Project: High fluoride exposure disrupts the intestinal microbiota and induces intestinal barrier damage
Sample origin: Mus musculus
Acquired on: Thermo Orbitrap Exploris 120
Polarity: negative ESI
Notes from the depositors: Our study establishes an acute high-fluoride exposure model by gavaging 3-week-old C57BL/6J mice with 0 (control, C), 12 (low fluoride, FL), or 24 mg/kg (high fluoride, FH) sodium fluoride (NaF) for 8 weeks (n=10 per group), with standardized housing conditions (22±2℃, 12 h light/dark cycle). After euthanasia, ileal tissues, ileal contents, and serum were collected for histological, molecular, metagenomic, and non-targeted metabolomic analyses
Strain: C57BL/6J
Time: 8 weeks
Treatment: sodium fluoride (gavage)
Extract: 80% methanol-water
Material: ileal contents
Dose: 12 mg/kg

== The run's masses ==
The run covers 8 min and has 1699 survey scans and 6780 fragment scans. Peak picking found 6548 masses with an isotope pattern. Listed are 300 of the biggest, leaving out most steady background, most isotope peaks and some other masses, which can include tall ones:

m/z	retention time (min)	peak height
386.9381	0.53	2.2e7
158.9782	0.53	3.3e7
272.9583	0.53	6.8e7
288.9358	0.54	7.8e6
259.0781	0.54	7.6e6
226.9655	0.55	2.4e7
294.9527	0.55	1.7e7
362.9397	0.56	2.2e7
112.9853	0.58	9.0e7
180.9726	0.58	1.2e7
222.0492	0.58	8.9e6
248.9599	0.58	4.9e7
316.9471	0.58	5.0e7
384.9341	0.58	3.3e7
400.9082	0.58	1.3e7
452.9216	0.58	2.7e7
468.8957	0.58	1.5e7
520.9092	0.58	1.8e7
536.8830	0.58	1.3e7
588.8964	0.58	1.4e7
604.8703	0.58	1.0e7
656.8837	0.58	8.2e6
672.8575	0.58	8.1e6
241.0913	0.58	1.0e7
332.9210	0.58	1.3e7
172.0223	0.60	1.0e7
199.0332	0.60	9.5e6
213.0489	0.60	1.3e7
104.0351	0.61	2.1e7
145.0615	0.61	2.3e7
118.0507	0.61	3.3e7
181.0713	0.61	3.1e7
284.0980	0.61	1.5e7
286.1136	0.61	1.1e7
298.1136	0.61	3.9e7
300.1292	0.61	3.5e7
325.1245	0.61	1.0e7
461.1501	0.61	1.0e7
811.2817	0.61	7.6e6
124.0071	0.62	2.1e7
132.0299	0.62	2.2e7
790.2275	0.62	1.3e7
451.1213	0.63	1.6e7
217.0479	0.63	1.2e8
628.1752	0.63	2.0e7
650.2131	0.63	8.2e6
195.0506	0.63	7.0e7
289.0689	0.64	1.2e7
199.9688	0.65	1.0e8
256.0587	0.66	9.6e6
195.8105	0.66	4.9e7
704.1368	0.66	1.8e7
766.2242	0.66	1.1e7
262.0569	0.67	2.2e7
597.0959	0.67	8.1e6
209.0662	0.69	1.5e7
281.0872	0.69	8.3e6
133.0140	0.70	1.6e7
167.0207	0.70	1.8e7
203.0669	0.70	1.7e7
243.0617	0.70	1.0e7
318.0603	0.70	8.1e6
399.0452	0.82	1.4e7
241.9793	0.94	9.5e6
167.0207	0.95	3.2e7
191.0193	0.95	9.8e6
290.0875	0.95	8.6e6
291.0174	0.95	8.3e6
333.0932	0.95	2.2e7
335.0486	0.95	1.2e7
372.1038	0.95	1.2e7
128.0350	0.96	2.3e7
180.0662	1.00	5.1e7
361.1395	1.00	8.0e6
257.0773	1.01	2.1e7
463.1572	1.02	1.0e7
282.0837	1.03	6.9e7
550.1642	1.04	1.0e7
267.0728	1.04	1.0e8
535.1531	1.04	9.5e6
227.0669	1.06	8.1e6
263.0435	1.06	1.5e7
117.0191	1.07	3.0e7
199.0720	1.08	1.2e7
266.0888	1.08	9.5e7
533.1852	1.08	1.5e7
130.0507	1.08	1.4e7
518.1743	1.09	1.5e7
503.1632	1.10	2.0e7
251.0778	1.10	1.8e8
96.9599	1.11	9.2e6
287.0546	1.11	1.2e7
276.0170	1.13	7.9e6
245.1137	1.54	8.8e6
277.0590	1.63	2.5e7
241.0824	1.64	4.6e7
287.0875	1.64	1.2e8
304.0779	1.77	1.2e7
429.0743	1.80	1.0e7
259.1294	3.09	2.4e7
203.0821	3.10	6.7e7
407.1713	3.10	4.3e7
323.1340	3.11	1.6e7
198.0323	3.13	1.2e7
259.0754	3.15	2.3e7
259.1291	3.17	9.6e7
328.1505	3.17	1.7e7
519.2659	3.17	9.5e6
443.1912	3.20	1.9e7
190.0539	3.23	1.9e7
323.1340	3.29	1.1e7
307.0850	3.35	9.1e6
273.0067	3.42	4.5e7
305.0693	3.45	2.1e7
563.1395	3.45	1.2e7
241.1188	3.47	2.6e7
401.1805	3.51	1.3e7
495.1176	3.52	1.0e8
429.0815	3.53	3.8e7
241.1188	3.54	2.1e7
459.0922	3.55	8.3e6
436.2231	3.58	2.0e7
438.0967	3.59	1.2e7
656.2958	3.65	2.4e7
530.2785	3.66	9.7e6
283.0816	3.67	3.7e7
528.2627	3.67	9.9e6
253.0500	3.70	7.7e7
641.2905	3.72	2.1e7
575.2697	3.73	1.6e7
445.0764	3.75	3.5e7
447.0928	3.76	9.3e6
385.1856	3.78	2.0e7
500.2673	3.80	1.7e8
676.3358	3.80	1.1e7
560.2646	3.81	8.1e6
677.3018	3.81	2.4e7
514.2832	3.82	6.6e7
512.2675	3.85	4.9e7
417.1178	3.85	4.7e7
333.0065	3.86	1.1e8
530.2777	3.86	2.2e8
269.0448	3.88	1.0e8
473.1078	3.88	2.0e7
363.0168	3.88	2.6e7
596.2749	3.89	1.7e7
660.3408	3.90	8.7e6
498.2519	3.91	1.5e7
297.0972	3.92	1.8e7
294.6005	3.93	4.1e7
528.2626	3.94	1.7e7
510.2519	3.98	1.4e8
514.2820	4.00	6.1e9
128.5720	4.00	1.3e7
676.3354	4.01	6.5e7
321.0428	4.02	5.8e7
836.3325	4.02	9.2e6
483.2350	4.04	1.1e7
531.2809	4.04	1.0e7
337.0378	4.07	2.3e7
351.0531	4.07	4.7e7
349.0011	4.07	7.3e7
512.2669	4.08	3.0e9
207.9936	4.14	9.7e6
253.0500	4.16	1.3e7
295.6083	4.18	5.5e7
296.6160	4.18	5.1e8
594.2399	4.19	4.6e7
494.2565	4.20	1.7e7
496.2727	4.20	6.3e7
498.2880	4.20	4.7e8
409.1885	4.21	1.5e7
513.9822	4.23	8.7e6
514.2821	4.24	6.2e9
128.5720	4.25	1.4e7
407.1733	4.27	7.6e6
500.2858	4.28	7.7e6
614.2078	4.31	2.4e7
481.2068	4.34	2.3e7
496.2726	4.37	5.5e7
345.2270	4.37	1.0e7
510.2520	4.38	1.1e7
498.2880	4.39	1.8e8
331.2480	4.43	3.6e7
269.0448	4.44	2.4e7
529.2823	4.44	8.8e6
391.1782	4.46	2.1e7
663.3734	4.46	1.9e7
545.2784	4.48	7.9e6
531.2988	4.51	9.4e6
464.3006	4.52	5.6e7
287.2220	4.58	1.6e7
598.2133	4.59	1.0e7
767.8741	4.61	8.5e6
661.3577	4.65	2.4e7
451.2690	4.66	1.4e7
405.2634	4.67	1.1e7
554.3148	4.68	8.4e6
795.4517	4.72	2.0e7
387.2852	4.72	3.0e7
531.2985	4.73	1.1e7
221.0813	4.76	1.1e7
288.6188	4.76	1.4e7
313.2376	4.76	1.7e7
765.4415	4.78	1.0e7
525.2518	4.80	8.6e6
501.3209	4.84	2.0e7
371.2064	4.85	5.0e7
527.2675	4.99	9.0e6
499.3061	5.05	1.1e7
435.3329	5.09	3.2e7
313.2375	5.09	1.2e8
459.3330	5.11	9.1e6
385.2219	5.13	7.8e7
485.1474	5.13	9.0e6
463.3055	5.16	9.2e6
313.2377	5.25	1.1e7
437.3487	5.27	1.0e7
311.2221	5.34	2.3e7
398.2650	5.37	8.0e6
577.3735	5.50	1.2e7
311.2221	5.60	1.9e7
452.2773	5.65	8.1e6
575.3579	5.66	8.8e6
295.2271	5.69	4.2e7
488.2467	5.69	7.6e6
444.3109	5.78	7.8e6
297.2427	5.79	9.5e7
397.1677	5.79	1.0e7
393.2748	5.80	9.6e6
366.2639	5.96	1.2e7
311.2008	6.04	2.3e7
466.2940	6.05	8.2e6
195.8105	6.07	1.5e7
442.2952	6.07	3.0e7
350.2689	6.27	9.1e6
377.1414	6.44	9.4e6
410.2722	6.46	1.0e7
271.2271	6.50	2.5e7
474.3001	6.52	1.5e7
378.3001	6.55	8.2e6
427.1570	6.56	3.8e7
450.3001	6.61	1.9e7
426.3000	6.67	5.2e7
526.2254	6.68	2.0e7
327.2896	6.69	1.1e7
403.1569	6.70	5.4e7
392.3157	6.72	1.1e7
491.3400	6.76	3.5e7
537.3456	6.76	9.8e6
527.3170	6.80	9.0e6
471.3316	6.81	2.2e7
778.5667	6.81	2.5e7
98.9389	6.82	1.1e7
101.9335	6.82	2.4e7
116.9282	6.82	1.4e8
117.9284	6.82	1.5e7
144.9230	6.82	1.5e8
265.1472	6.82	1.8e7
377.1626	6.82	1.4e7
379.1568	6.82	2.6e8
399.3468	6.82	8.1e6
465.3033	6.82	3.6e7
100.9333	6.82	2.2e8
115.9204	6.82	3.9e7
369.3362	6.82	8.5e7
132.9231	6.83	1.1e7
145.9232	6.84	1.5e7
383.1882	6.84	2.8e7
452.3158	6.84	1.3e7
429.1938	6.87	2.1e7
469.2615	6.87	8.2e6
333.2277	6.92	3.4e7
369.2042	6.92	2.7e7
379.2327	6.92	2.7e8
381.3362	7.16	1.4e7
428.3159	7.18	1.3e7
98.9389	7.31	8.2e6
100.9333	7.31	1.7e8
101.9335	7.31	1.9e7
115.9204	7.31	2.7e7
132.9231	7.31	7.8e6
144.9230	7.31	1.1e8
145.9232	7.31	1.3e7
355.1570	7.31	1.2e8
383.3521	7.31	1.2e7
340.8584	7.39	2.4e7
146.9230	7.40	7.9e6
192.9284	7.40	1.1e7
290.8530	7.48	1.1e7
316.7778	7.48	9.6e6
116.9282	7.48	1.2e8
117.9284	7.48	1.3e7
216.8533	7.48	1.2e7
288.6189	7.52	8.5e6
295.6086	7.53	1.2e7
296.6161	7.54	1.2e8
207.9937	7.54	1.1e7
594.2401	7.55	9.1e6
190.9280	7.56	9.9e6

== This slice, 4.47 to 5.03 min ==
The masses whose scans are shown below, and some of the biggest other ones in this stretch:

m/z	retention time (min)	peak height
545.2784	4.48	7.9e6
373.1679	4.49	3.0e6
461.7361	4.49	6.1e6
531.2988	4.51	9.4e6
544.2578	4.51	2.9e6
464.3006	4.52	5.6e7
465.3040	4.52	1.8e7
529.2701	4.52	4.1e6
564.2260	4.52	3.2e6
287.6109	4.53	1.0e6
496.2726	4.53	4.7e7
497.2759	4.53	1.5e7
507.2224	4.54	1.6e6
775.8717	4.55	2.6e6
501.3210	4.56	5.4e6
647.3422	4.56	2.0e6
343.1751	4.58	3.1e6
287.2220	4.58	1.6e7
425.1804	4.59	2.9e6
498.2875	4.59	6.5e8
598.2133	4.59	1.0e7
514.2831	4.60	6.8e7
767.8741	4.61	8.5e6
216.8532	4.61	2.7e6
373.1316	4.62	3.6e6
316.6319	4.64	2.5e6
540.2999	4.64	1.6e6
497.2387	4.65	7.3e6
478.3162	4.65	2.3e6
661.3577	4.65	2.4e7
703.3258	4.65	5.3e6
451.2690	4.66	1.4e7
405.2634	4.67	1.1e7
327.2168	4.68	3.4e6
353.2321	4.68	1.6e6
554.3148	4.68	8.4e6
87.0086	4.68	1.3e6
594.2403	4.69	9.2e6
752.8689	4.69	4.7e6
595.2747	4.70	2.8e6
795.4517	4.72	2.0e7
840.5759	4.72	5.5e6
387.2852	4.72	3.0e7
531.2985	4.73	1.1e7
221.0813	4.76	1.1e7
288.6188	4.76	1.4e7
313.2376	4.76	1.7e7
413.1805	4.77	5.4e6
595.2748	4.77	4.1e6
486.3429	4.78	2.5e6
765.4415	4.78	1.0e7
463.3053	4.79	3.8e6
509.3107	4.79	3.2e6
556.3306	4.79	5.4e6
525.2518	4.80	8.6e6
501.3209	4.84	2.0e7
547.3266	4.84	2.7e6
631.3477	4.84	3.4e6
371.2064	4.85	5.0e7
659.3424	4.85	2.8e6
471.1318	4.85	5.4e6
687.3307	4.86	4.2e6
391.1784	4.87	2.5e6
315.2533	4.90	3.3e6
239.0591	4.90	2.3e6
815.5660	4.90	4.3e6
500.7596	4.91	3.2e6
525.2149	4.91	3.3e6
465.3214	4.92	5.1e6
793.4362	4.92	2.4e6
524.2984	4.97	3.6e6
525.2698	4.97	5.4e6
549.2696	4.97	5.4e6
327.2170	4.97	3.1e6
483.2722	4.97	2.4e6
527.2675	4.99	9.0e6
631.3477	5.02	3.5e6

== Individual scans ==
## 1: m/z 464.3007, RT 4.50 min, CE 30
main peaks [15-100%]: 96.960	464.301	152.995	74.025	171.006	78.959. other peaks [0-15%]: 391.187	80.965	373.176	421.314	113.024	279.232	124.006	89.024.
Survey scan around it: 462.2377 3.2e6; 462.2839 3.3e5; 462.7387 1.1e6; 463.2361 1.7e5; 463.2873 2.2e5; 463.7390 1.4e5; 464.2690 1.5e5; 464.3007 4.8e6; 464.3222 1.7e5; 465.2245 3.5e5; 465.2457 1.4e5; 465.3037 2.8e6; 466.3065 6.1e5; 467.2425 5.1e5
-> Ion formula probably C26H42NO6-. A better scan would help confirm this. Much of the strong signal is not assigned to this ion.

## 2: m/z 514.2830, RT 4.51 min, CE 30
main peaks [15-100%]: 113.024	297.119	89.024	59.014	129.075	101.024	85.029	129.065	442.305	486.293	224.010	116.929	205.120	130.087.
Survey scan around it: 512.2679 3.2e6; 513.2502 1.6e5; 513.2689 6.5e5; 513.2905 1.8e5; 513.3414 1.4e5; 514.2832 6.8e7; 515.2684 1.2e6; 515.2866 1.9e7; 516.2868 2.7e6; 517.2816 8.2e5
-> Ion formula probably C26H44NO7S-. A better scan would help confirm this.
Peak formulas, by exact mass: 59.014 C2H3O2-; 85.029 C4H5O2-; 89.024 C3H5O3-; 101.024 C4H5O3-; 113.024 C5H5O3-; 129.075 C7H13S-; 130.087 C6H12NO2-

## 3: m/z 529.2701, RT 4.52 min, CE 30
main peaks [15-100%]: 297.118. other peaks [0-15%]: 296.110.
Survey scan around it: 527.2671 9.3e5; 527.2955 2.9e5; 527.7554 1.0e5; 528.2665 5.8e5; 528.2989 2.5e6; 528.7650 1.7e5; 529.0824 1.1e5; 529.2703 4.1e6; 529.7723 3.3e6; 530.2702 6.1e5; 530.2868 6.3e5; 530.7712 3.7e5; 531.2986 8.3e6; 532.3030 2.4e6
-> Reads as multiply charged ion. This ion alone may not settle the call.

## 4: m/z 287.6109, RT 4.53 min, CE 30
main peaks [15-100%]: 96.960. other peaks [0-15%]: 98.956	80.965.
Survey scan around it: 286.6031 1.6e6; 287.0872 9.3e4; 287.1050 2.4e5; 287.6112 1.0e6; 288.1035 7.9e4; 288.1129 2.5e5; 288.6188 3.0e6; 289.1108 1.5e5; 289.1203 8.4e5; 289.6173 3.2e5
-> Reads as inorganic or metal-containing ion.

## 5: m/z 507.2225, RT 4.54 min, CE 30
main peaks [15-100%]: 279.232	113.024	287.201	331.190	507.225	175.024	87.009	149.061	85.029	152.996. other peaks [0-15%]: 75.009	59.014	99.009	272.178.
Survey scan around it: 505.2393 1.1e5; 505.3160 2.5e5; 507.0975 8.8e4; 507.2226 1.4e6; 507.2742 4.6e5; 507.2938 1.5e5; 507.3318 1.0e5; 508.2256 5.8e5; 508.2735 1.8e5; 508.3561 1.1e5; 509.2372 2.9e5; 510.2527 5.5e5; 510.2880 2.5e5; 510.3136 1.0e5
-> Ion formula probably C26H35O10-.
Peak formulas, by exact mass: 59.014 C2H3O2-; 75.009 C2H3O3-; 85.029 C4H5O2-; 87.009 C3H3O3-; 99.009 C4H3O3-; 113.024 C5H5O3-; 149.061 C9H9O2-; 175.024 C6H7O6-; 279.232 C18H31O2-; 287.201 C19H27O2-; 331.190 C20H27O4-; 507.225 C26H35O10- (precursor)

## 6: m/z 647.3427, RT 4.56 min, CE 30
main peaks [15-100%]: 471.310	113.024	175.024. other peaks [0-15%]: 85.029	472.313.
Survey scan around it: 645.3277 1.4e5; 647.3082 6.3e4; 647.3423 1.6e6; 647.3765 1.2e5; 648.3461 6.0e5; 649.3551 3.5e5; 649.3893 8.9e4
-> Ion C35H51O11-, likely [M-H]- of C35H52O11; structure open.
Peak formulas, by exact mass: 85.029 C4H5O2-; 113.024 C5H5O3-; 175.024 C6H7O6-; 471.310 C29H43O5-

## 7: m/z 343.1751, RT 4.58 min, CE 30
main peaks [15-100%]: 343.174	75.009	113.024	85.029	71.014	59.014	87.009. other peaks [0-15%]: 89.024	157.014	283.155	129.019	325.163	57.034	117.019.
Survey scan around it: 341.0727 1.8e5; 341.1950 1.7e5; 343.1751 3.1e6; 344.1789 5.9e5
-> Ion C17H27O7-, likely [M-H]- of C17H28O7; structure open.
Peak formulas, by exact mass: 57.034 C3H5O-; 59.014 C2H3O2-; 71.014 C3H3O2-; 75.009 C2H3O3-; 85.029 C4H5O2-; 87.009 C3H3O3-; 89.024 C3H5O3-; 113.024 C5H5O3-; 117.019 C4H5O4-; 129.019 C5H5O4-; 157.014 C6H5O5-; 283.155 C15H23O5- (loss of C2H4O2); 343.174 C17H27O7- (precursor)

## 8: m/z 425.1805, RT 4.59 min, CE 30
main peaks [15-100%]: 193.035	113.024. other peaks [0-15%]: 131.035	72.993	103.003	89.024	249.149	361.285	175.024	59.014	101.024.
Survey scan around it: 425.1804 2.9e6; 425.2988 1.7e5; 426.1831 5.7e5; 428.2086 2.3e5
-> Ion C21H29O9-, likely [M-H]- of C21H30O9; structure open.
Peak formulas, by exact mass: 59.014 C2H3O2-; 72.993 C2HO3-; 89.024 C3H5O3-; 101.024 C4H5O3-; 103.003 C3H3O4-; 113.024 C5H5O3-; 131.035 C5H7O4-; 175.024 C6H7O6-; 193.035 C6H9O7-; 249.149 C15H21O3-

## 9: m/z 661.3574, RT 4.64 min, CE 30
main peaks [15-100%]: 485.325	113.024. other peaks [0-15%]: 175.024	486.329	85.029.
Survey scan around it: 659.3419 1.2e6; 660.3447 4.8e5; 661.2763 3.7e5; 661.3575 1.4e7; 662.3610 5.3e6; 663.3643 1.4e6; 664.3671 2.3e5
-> Ion C36H53O11-, likely [M-H]- of C36H54O11; structure open.
Peak formulas, by exact mass: 85.029 C4H5O2-; 113.024 C5H5O3-; 175.024 C6H7O6-; 485.325 C30H45O5-

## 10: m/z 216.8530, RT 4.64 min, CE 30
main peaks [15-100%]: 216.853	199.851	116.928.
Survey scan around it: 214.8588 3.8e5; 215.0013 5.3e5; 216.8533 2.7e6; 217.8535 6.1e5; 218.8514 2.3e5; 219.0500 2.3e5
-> Reads as inorganic or metal-containing ion.

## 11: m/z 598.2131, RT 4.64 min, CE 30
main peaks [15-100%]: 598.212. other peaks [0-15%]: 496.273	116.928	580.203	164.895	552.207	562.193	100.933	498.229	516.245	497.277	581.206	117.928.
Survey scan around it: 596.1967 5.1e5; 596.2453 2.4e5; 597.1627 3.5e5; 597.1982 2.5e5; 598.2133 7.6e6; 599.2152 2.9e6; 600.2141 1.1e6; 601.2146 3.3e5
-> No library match. No formula scored well. Precursor loses H2O to 580.203, 2 H2O to 562.193, CH2O2 to 552.207.

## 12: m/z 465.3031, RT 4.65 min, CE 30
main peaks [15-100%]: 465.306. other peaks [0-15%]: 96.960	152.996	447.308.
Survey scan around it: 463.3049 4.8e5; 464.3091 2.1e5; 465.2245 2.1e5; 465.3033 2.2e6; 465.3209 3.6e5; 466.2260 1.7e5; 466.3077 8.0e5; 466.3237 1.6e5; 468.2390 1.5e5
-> Tentatively cholesterol sulfate, CC(C)CCCC(C)C1CCC2C3CC=C4CC(OS(=O)(=O)O)CCC4(C)C3CCC12C or a related isomer (C27H46O4S, [M-H]-). Class: Steroids and steroid derivatives.
Candidates for C27H46O4S [M-H]-, with the chance of each: cholesterol sulfate, CC(C)CCCC(C)C1CCC2C3CC=C4CC(OS(=O)(=O)O)CCC4(C)C3CCC12C 39%; CC(C)CCCC(C)C1CCC2C3CC=C4C(OS(=O)(=O)O)CCCC4(C)C3CCC12C 11%; CC(CCC(C)(C)C)C1CCC2C3CC=C4CC(OS(=O)(=O)O)CCC4(C)C3CCC12C 9%; CC(C)CCCC(C)C1CC2C3CC=C4CC(OS(=O)(=O)O)CCC4(C)C3CCC2(C)C1 6%; CC(C)CCCC(C)C1CCC2C3CC=C4CCCC(OS(=O)(=O)O)C4(C)C3CCC12C 4%; something else 31%
Peak formulas, by exact mass: 96.960 HO4S-; 465.306 C27H45O4S- (precursor)

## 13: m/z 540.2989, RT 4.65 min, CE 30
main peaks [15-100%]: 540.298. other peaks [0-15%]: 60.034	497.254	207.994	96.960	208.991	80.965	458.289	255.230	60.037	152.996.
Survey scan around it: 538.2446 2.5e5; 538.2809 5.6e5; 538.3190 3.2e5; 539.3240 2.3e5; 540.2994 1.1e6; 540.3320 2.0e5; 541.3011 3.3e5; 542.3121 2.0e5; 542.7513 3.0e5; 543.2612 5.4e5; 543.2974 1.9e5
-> Ion formula probably C28H46NO7S-. This ion alone may not settle the call.

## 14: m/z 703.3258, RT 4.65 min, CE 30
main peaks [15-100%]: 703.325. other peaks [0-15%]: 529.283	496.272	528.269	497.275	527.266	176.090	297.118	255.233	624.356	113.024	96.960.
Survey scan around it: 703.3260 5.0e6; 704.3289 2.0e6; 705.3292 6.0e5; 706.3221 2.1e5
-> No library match. Candidate ion formulas, none certain: C36H51N2O10S-, score 0.17. Small ions: 113.024 C5H5O3-.

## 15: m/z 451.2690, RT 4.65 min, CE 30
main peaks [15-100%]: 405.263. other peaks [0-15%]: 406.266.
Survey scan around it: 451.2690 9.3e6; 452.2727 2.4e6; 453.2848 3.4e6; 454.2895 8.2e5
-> Composition C25H39O7-; not identified further. Class: Steroids and steroid derivatives.
Peak formulas, by exact mass: 405.263 C24H37O5- (loss of CH2O2)

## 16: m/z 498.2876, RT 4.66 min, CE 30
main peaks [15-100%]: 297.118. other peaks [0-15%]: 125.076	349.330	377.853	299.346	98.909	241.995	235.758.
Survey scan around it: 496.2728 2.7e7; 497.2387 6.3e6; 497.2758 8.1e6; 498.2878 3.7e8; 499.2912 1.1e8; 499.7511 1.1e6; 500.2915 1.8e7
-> Ion formula probably C26H44NO6S-. A better scan would help confirm this.

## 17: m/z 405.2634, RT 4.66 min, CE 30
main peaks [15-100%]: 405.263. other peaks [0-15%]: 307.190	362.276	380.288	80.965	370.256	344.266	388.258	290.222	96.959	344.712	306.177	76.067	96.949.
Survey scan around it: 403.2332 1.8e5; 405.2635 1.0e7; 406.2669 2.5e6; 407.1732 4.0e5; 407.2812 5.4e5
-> Elutes with scan 15, whose fragments include this mass, so it may be a piece broken off in the ion source. From this scan alone: Ion formula probably C24H37O5-.

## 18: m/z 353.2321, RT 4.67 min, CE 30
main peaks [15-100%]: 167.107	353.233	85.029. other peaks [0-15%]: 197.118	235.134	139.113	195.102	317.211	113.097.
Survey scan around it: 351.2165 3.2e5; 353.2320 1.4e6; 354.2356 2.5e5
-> Tentatively the lipid FA 20:3;O3 (C20H34O5, [M-H]-).
Peak formulas, by exact mass: 85.029 C4H5O2-; 113.097 C7H13O-; 139.113 C9H15O-; 167.107 C10H15O2-; 195.102 C11H15O3-; 197.118 C11H17O3-; 235.134 C14H19O3-; 317.211 C20H29O3- (loss of 2 H2O); 353.233 C20H33O5- (precursor)

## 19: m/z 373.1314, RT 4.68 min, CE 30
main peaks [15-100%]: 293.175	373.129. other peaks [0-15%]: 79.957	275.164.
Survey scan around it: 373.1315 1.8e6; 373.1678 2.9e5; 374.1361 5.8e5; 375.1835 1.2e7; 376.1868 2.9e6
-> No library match. Candidate ion formulas, none certain: C17H25O7S-, score 0.16. Precursor loses SO3 to 293.175.

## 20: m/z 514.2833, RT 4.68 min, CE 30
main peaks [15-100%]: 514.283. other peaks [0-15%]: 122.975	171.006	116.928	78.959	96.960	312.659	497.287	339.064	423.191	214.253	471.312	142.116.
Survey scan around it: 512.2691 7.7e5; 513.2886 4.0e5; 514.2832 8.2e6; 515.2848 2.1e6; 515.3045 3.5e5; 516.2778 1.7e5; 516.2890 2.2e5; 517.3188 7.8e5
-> Ion formula probably C26H44NO7S-. Possibly formed in the source.

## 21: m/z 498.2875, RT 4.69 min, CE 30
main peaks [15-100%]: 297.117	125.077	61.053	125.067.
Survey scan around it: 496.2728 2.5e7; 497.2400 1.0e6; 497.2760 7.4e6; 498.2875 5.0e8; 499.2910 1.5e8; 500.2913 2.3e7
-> Ion formula probably C26H44NO6S-. A better scan would help confirm this.

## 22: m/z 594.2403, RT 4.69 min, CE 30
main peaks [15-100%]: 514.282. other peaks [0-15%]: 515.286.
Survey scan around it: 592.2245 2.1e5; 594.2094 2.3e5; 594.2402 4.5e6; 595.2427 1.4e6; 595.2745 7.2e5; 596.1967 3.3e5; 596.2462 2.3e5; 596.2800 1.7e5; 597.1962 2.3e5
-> Ion C26H44NO10S2-, likely [M-H]- of C26H45NO10S2; structure open.
Candidates for C26H45NO10S2 [M-H]-, with the chance of each: CC(CCC(=O)NCCS(=O)(=O)O)C1CCC2C3C(OS(=O)(=O)O)CC4CC(O)CCC4(C)C3CC(O)C12C 12%; CC(CCC(=O)NCCS(=O)(=O)O)C1CCC2C3C(OS(=O)(=O)O)C(O)C4CC(O)CCC4(C)C3CCC12C 10%; 3-Sulfocholyltaurine, CC(CCC(=O)NCCS(=O)(=O)O)C1CCC2C3C(O)CC4CC(OS(=O)(=O)O)CCC4(C)C3CC(O)C12C 10%; something else 68%
Peak formulas, by exact mass: 514.282 C26H44NO7S- (loss of SO3)

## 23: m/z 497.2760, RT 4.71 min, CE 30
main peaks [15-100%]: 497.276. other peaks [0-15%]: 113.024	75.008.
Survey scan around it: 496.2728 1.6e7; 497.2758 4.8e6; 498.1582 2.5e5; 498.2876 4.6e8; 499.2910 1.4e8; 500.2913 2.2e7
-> Ion formula probably C26H41O9-. This ion alone may not settle the call.
Peak formulas, by exact mass: 75.008 C2H3O3-; 113.024 C5H5O3-; 497.276 C26H41O9- (precursor)

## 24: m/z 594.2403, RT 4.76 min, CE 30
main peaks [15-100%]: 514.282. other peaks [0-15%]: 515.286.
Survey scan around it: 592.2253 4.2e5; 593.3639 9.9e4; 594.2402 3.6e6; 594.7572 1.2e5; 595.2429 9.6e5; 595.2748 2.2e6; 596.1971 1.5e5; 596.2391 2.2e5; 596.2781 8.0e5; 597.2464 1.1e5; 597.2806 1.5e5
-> Ion C26H44NO10S2-, likely [M-H]- of C26H45NO10S2; structure open. Class: Steroids and steroid derivatives.
Candidates for C26H45NO10S2 [M-H]-, with the chance of each: CC(CCC(=O)NCCS(=O)(=O)O)C1CCC2C3C(OS(=O)(=O)O)CC4CC(O)CCC4(C)C3CC(O)C12C 12%; CC(CCC(=O)NCCS(=O)(=O)O)C1CCC2C3C(OS(=O)(=O)O)C(O)C4CC(O)CCC4(C)C3CCC12C 10%; 3-Sulfocholyltaurine, CC(CCC(=O)NCCS(=O)(=O)O)C1CCC2C3C(O)CC4CC(OS(=O)(=O)O)CCC4(C)C3CC(O)C12C 10%; something else 68%
Peak formulas, by exact mass: 514.282 C26H44NO7S- (loss of SO3)

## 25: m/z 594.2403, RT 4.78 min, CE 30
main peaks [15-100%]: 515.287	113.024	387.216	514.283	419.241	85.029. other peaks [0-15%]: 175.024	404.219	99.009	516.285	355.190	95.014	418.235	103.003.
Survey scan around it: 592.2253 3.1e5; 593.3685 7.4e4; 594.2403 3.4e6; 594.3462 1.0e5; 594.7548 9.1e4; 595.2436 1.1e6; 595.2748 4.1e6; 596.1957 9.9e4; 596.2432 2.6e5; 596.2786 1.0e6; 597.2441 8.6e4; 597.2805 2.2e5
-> Ion C26H44NO10S2-, likely [M-H]- of C26H45NO10S2; structure open. Class: Steroids and steroid derivatives. A better scan would help confirm this.
Candidates for C26H45NO10S2 [M-H]-, with the chance of each: CC(CCC(=O)NCCS(=O)(=O)O)C1CCC2C3C(OS(=O)(=O)O)CC4CC(O)CCC4(C)C3CC(O)C12C 9%; CC(CCC(=O)NCCS(=O)(=O)O)C1CCC2C3C(OS(=O)(=O)O)C(O)C4CC(O)CCC4(C)C3CCC12C 8%; 3-Sulfocholyltaurine, CC(CCC(=O)NCCS(=O)(=O)O)C1CCC2C3C(O)CC4CC(OS(=O)(=O)O)CCC4(C)C3CC(O)C12C 8%; something else 75%
Peak formulas, by exact mass: 85.029 C4H5O2-; 95.014 C5H3O2-; 99.009 C4H3O3-; 103.003 C3H3O4-; 113.024 C5H5O3-; 387.216 C23H31O5-; 404.219 C23H32O6-•; 514.283 C26H44NO7S- (loss of SO3); 515.287 C26H43O10- (loss of HNS2)

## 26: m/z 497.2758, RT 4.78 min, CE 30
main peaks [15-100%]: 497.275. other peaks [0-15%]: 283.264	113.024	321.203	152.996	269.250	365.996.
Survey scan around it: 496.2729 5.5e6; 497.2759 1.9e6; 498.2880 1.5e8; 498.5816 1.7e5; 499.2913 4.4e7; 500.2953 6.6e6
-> Ion formula probably C26H41O9-. This ion alone may not settle the call.

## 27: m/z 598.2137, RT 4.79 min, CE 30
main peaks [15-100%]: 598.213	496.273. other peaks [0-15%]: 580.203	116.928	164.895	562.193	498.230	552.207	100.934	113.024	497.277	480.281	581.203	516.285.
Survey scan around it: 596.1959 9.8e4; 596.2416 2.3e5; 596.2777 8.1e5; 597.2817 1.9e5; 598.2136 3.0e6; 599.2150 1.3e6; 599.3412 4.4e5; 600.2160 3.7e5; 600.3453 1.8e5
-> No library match. No formula scored well. Precursor loses H2O to 580.203, 2 H2O to 562.193. Small ions: 113.024 C5H5O3-.

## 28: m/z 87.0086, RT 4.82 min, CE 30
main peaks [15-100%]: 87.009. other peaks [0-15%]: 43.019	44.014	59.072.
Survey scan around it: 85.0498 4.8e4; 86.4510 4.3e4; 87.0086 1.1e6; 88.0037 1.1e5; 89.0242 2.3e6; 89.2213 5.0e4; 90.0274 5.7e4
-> Composition C3H3O3-; not identified further.
Peak formulas, by exact mass: 43.019 C2H3O- (loss of CO2); 87.009 C3H3O3- (precursor)

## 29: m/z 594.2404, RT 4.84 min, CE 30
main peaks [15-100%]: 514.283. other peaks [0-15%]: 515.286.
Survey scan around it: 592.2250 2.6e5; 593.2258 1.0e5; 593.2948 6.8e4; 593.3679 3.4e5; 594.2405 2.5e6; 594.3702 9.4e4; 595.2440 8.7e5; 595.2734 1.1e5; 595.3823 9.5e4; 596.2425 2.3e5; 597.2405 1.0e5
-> Ion C26H44NO10S2-, likely [M-H]- of C26H45NO10S2; structure open. Class: Steroids and steroid derivatives.
Candidates for C26H45NO10S2 [M-H]-, with the chance of each: CC(CCC(=O)NCCS(=O)(=O)O)C1CCC2C3C(OS(=O)(=O)O)CC4CC(O)CCC4(C)C3CC(O)C12C 12%; CC(CCC(=O)NCCS(=O)(=O)O)C1CCC2C3C(OS(=O)(=O)O)C(O)C4CC(O)CCC4(C)C3CCC12C 10%; 3-Sulfocholyltaurine, CC(CCC(=O)NCCS(=O)(=O)O)C1CCC2C3C(O)CC4CC(OS(=O)(=O)O)CCC4(C)C3CC(O)C12C 10%; something else 68%
Peak formulas, by exact mass: 514.283 C26H44NO7S- (loss of SO3)

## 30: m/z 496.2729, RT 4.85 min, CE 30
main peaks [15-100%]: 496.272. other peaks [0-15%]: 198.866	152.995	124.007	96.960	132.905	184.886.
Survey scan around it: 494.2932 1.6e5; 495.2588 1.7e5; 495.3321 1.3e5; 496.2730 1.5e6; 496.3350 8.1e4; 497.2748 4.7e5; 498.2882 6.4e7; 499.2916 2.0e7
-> Ion formula probably C26H42NO6S-. This ion alone may not settle the call.

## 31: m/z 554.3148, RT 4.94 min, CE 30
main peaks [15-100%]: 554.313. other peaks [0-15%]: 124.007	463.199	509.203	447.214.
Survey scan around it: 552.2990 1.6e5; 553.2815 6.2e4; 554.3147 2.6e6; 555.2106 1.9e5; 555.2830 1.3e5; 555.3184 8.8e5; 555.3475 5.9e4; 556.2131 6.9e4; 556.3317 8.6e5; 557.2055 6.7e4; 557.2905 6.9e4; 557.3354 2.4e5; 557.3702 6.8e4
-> Ion C29H48NO7S-, likely [M-H]- of C29H49NO7S; structure open.
Peak formulas, by exact mass: 124.007 C2H6NO3S-; 554.313 C29H48NO7S- (precursor)

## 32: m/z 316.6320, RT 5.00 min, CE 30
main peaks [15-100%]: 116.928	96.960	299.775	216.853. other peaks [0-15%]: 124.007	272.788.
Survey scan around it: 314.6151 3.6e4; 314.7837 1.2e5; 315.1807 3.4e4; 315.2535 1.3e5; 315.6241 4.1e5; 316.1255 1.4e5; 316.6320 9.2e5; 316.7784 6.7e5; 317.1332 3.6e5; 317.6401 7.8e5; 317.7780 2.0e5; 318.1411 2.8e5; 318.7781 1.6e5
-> Reads as inorganic or metal-containing ion. The spectrum may be mixed.

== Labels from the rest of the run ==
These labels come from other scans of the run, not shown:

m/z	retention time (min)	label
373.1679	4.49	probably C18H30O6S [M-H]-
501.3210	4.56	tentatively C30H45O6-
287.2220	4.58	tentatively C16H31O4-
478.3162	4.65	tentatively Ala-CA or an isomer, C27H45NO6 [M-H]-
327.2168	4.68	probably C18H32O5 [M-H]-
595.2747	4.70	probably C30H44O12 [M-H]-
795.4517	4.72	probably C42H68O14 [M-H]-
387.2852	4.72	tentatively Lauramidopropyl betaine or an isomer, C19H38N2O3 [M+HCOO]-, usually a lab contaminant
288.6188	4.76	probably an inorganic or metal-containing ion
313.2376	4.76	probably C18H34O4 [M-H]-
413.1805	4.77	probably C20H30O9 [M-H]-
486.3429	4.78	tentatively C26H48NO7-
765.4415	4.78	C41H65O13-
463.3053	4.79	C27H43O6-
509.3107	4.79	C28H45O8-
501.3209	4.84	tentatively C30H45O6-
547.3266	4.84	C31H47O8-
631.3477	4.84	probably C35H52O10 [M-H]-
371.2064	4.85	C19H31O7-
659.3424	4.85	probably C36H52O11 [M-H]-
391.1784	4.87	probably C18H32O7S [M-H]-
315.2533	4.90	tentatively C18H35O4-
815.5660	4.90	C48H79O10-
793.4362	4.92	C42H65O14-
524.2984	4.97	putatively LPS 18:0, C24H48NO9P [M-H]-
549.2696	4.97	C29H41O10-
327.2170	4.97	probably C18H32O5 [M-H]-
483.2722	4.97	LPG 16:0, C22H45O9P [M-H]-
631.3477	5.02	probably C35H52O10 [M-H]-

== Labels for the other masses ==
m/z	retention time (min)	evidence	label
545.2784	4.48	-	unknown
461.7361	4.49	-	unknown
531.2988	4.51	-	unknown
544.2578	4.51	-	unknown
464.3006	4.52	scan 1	tentatively C26H42NO6- (the spectrum may be mixed)
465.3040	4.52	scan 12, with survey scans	probably an isotope peak of 464.3006, and not the ion that its scan alone suggests
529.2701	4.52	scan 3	probably a multiply charged ion
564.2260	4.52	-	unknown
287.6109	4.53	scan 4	probably an inorganic or metal-containing ion
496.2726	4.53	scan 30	tentatively C26H42NO6S-
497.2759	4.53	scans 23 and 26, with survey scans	probably an isotope peak of 496.2726, and not the ion that its scan alone suggests
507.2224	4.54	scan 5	tentatively C26H35O10-
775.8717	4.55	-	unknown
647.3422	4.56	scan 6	probably C35H52O11 [M-H]-
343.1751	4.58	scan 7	probably C17H28O7 [M-H]-
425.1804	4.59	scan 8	probably C21H30O9 [M-H]-
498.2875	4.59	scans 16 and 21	tentatively C26H44NO6S-
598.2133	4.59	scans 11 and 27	unknown
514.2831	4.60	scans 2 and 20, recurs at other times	tentatively C26H44NO7S- (perhaps background, or a peak's tail)
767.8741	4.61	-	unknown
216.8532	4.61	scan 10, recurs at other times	probably an inorganic or metal-containing ion (perhaps background, or a peak's tail)
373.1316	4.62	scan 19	unknown
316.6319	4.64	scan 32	probably an inorganic or metal-containing ion
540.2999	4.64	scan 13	tentatively C28H46NO7S-
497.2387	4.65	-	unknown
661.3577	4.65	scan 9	probably C36H54O11 [M-H]-
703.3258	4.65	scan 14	unknown
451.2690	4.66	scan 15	C25H39O7-
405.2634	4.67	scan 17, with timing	C24H37O5-, probably an in-source fragment of the molecule that gives 451.2690 (C25H39O7-)
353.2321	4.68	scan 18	tentatively FA 20:3;O3, C20H34O5 [M-H]-
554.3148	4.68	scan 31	probably C29H49NO7S [M-H]-
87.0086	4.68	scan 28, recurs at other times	C3H3O3- (perhaps background, or a peak's tail)
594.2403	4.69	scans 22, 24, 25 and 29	probably C26H45NO10S2 [M-H]-
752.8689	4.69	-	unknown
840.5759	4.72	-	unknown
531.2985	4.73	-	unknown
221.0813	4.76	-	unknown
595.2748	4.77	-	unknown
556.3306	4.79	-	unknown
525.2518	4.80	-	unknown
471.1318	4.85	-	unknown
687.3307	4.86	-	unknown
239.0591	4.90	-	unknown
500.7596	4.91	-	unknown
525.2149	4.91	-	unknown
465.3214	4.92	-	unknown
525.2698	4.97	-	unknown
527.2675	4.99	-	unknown